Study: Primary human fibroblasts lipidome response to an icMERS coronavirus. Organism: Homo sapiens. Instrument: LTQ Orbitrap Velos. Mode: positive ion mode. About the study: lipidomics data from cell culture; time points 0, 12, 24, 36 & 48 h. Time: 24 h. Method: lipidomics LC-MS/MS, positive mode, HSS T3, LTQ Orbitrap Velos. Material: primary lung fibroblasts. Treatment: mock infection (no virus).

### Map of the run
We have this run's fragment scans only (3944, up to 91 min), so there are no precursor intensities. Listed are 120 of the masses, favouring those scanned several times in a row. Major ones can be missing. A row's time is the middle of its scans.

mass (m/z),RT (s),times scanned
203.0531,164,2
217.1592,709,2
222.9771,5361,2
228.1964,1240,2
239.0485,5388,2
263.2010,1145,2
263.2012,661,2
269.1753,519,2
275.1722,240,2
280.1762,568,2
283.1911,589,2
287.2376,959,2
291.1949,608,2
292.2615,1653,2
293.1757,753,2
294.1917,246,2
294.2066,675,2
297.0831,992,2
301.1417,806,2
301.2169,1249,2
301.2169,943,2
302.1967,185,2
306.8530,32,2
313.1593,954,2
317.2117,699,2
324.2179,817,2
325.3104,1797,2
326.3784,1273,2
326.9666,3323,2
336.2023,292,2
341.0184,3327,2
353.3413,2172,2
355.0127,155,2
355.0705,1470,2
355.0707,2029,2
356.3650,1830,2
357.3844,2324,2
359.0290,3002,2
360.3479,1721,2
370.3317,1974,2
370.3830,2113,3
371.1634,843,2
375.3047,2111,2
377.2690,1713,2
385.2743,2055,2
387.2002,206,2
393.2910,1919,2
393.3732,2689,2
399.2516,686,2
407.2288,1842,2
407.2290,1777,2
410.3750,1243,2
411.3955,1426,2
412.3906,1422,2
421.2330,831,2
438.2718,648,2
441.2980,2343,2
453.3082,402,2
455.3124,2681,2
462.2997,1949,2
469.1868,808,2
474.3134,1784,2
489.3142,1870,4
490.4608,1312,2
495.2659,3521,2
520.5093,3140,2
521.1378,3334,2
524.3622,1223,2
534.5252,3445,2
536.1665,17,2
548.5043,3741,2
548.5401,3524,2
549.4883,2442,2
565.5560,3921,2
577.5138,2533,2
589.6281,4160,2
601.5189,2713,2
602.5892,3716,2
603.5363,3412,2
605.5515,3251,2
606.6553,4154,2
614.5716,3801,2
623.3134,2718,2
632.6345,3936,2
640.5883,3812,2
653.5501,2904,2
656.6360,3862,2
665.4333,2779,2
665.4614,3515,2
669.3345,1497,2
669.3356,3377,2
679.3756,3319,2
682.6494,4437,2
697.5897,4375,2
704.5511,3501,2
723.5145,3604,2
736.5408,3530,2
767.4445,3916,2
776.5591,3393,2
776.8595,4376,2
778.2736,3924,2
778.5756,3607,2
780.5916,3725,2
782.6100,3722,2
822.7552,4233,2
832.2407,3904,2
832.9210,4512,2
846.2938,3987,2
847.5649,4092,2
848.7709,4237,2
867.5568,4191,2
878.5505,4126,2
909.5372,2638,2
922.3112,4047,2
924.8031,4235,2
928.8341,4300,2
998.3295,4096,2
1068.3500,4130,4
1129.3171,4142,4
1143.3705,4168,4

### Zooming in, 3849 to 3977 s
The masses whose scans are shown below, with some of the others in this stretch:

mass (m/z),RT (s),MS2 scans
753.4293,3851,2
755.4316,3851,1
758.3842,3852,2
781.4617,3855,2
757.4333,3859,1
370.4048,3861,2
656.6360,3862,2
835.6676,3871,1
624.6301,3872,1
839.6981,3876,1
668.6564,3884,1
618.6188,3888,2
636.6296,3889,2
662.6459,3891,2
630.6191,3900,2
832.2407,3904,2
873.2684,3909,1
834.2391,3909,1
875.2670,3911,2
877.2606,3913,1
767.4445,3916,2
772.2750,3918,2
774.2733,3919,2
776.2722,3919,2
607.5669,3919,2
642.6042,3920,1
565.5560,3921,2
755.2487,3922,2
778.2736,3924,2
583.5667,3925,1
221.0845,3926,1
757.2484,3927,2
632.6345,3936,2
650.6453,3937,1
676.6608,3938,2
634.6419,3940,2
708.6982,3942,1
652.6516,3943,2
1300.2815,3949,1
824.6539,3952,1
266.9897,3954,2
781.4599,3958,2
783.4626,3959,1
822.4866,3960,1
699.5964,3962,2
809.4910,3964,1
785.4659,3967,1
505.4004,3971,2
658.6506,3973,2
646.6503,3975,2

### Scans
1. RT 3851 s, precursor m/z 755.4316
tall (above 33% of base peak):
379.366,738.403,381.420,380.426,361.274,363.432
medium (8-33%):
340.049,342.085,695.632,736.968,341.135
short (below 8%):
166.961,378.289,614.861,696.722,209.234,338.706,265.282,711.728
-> Tentative formulas, best first: C36H64N2NaO13+ 0.25.

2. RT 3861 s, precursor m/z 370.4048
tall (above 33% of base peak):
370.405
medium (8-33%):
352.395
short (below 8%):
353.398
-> Ion formula C24H52NO+; adduct and structure open.
Annotated peaks: 352.395: C24H50N+ (loss of H2O) | 370.405: C24H52NO+ precursor

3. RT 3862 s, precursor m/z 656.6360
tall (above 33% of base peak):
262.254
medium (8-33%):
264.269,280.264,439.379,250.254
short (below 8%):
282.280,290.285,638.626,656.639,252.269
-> Ion formula C44H82NO2+; adduct and structure open.
Annotated peaks: 250.254: C17H32N+ | 262.254: C18H32N+ | 264.269: C18H34N+ | 280.264: C18H34NO+ | 282.280: C18H36NO+ | 290.285: C20H36N+ | 656.639: C44H82NO2+ precursor

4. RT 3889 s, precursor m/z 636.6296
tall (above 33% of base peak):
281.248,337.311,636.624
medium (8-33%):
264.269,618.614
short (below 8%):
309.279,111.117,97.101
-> Likely the lipid Cer 41:1;O2 (C41H81NO3, [M+H]+).
Annotated peaks: 264.269: C18H34N+ | 281.248: C18H33O2+ | 309.279: C20H37O2+ | 337.311: C22H41O2+ | 636.624: C41H82NO3+ precursor

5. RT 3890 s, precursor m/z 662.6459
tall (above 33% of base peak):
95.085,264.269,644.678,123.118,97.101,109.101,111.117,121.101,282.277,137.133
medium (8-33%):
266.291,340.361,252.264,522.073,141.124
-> Likely the lipid Cer 43:2;O2 (C43H83NO3, [M+H]+).
Annotated peaks: 95.085: C7H11+ | 97.101: C7H13+ | 109.101: C8H13+ | 111.117: C8H15+ | 121.101: C9H13+ | 123.118: C9H15+ | 137.133: C10H17+ | 264.269: C18H34N+

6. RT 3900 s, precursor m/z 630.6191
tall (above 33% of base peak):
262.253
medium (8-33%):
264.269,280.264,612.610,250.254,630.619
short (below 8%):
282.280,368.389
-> Tentatively the lipid Cer 42:2;O2 (C42H81NO3, [M+H-H2O]+).
Annotated peaks: 250.254: C17H32N+ | 262.253: C18H32N+ | 264.269: C18H34N+ | 280.264: C18H34NO+ | 282.280: C18H36NO+ | 612.610: C42H78NO+ (loss of H2O) | 630.619: C42H80NO2+ precursor

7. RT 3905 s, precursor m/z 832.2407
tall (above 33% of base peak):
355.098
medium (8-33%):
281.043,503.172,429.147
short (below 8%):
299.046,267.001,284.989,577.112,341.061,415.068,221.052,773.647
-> Reads as siloxane background ion. This scan alone may not settle the call.

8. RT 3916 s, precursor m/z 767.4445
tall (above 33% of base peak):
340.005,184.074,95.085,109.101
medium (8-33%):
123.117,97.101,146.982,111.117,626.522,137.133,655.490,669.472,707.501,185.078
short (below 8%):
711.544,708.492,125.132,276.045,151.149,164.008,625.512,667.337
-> Low-mass fragments fit 137.133 C10H17+, 125.132 C9H17+, 123.117 C9H15+, 111.117 C8H15+, 109.101 C8H13+, 97.101 C7H13+, 95.085 C7H11+.

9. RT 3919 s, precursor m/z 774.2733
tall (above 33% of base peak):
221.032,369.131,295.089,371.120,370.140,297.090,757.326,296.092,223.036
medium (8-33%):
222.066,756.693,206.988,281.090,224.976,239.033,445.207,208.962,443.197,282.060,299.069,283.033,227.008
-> Reads as siloxane background ion. This scan alone may not settle the call.

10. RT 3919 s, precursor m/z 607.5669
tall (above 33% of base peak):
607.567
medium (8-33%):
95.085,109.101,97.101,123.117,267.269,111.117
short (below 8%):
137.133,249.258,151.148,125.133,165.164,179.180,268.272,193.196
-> Ion formula C39H75O4+; adduct and structure open.
Annotated peaks: 95.085: C7H11+ | 97.101: C7H13+ | 109.101: C8H13+ | 111.117: C8H15+ | 123.117: C9H15+ | 125.133: C9H17+ | 137.133: C10H17+ | 151.148: C11H19+ | 165.164: C12H21+ | 249.258: C18H33+ | 267.269: C18H35O+ | 607.567: C39H75O4+ precursor

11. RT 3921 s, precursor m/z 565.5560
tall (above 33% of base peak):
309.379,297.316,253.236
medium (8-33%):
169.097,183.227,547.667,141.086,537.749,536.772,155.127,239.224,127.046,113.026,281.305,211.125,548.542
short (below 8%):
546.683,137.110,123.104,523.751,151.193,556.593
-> Tentative composition C37H73O3+. This ion alone may not settle the call. Much of the strong signal is not assigned to this ion.

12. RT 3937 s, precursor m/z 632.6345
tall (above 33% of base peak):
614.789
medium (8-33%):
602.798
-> Ion formula C42H82NO2+; adduct and structure open. This scan alone may not settle the call. Much of the strong signal is not assigned to this ion.

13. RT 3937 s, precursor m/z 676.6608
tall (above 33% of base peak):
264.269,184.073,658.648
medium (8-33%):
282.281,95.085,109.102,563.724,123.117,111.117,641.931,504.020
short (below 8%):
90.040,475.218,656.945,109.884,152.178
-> Cer 18:1;O2/26:1, C44H85NO3, [M+H]+; ceramide by its class-specific fragments. Double-bond positions are not determined.
Annotated peaks: 95.085: C7H11+ | 109.102: C8H13+ | 111.117: C8H15+ | 123.117: C9H15+ | 264.269: C18H34N+ | 282.281: C18H36NO+ | 658.648: C44H84NO2+ (loss of H2O)

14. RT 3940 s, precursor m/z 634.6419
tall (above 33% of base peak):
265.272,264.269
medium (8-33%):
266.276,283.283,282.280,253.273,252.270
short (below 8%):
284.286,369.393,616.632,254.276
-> Tentative composition C42H82NO2+. What was isolated is the M+2 isotope of that ion.

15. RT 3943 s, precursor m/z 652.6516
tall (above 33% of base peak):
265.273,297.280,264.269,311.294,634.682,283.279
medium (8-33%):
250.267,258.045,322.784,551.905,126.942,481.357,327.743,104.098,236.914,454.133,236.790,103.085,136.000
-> Tentative composition C42H84NO3+. What was isolated is the M+2 isotope of that ion.

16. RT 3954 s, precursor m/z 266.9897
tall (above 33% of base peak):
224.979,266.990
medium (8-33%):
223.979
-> Reads as inorganic or metal-containing ion.

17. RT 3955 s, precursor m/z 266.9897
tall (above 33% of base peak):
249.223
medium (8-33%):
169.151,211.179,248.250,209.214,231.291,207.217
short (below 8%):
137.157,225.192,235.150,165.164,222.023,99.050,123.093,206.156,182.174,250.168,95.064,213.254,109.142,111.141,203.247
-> Reads as inorganic or metal-containing ion. This scan alone may not settle the call.

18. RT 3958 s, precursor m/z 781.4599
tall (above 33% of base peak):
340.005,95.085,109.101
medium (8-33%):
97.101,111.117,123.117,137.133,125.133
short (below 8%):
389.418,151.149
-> Low-mass fragments fit 137.133 C10H17+, 125.133 C9H17+, 123.117 C9H15+, 111.117 C8H15+, 109.101 C8H13+, 97.101 C7H13+, 95.085 C7H11+.

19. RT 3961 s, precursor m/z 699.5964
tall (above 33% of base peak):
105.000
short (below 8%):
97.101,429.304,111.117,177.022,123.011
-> Tentative composition C42H83O5S+.
Annotated peaks: 97.101: C7H13+ | 105.000: C3H5O2S+ | 111.117: C8H15+ | 429.304: C24H45O4S+
Structure candidates for C42H82O5S [M+H]+, most likely first: octadecyl 3-(3-octadecoxy-3-oxopropyl)sulfinylpropanoate, CCCCCCCCCCCCCCCCCCOC(=O)CCS(=O)CCC(=O)OCCCCCCCCCCCCCCCCCC: 23% | CC(C)CCCCCCCCCCCCCCCOC(=O)CC[S+]([O-])CCC(=O)OCCCCCCCCCCCCCCCC(C)C (in silico): 3% | other: 74%

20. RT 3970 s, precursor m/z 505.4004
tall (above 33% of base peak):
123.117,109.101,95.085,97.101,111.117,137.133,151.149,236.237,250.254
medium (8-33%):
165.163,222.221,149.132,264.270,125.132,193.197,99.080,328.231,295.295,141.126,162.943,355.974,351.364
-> Tentative formulas, best first: C30H53N2O4+ 0.73. The first would be C30H52N2O4 as [M+H]+. If C30H53N2O4+: assigned product ions: 351.364 C24H47O+, 264.270 C18H34N+, 250.254 C17H32N+, 236.237 C16H30N+, 222.221 C15H28N+, 165.163 C12H21+, 151.149 C11H19+, 137.133 C10H17+, 125.132 C9H17+, 123.117 C9H15+, 111.117 C8H15+, 109.101 C8H13+, 99.080 C6H11O+, 97.101 C7H13+, 95.085 C7H11+.

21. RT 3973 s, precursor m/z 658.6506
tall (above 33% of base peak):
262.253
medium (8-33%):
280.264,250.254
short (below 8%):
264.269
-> Ion formula C44H84NO2+; adduct and structure open.
Annotated peaks: 250.254: C17H32N+ | 262.253: C18H32N+ | 264.269: C18H34N+ | 280.264: C18H34NO+

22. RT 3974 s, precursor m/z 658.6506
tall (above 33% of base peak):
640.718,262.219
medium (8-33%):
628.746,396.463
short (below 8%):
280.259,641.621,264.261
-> Ion formula C44H84NO2+; adduct and structure open. This scan alone may not settle the call. Much of the strong signal is not assigned to this ion.

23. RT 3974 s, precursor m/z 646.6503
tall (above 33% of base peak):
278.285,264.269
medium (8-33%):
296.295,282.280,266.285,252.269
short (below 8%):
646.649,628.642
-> ceramide; Cer 43:1;O2; C43H85NO3; [M+H-H2O]+.
Annotated peaks: 252.269: C17H34N+ | 264.269: C18H34N+ | 266.285: C18H36N+ | 278.285: C19H36N+ | 282.280: C18H36NO+ | 296.295: C19H38NO+ | 646.649: C43H84NO2+ precursor

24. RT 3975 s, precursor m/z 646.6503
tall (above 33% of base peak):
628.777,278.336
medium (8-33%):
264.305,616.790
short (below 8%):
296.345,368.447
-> Ion formula C43H84NO2+; adduct and structure open. This scan alone may not settle the call. Much of the strong signal is not assigned to this ion.

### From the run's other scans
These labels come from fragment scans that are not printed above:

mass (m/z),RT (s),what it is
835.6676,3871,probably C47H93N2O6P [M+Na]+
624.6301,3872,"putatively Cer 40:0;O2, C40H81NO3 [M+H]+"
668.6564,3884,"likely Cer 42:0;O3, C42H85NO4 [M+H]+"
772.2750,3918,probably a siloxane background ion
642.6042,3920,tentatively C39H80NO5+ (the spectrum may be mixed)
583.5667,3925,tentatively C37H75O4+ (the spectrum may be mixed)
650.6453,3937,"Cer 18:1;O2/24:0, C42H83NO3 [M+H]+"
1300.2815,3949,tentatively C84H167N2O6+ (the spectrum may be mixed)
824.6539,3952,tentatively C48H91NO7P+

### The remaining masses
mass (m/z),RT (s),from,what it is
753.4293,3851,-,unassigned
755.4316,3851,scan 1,unassigned
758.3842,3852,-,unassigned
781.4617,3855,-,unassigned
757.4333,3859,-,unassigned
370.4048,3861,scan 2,C24H52NO+
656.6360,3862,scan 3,C44H82NO2+
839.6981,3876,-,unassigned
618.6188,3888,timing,probably [M+H-H2O]+ of the molecule that gives 636.6296 (likely Cer 41:1;O2)
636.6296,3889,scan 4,"likely Cer 41:1;O2, C41H81NO3 [M+H]+"
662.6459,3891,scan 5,"likely Cer 43:2;O2, C43H83NO3 [M+H]+"
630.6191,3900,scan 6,"tentatively Cer 42:2;O2, C42H81NO3 [M+H-H2O]+"
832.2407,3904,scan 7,probably a siloxane background ion
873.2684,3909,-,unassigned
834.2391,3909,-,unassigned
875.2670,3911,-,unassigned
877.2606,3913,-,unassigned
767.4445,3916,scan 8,unassigned
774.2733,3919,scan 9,probably a siloxane background ion
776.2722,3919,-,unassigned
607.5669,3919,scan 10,C39H75O4+
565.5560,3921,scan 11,tentatively C37H73O3+ (the spectrum may be mixed)
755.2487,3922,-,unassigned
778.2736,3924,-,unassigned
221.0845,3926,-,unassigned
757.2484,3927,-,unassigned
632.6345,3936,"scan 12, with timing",probably [M+H-H2O]+ of the molecule that gives 650.6453 (Cer 18:1;O2/24:0)
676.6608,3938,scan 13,"Cer 18:1;O2/26:1, C44H85NO3 [M+H]+"
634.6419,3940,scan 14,perhaps an isotope peak of C42H82NO2+
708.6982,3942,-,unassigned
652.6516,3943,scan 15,perhaps an isotope peak of C42H84NO3+
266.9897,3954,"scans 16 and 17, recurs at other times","probably an inorganic or metal-containing ion (perhaps background, or a peak's tail)"
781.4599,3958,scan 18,unassigned
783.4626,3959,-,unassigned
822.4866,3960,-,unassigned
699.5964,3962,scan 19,tentatively C42H83O5S+
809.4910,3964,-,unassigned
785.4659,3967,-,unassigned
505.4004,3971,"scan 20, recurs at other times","unassigned (perhaps background, or a peak's tail)"
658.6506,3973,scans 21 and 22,C44H84NO2+
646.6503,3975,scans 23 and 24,"Cer 43:1;O2, C43H85NO3 [M+H-H2O]+"

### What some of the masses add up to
- At 3889 s, 2 masses probably come from one molecule, likely Cer 41:1;O2 (C41H81NO3): 636.6296 [M+H]+ and 618.6188 [M+H-H2O]+.
- At 3937 s, 2 masses probably come from one molecule, Cer 18:1;O2/24:0 (C42H83NO3): 650.6453 [M+H]+ and 632.6345 [M+H-H2O]+.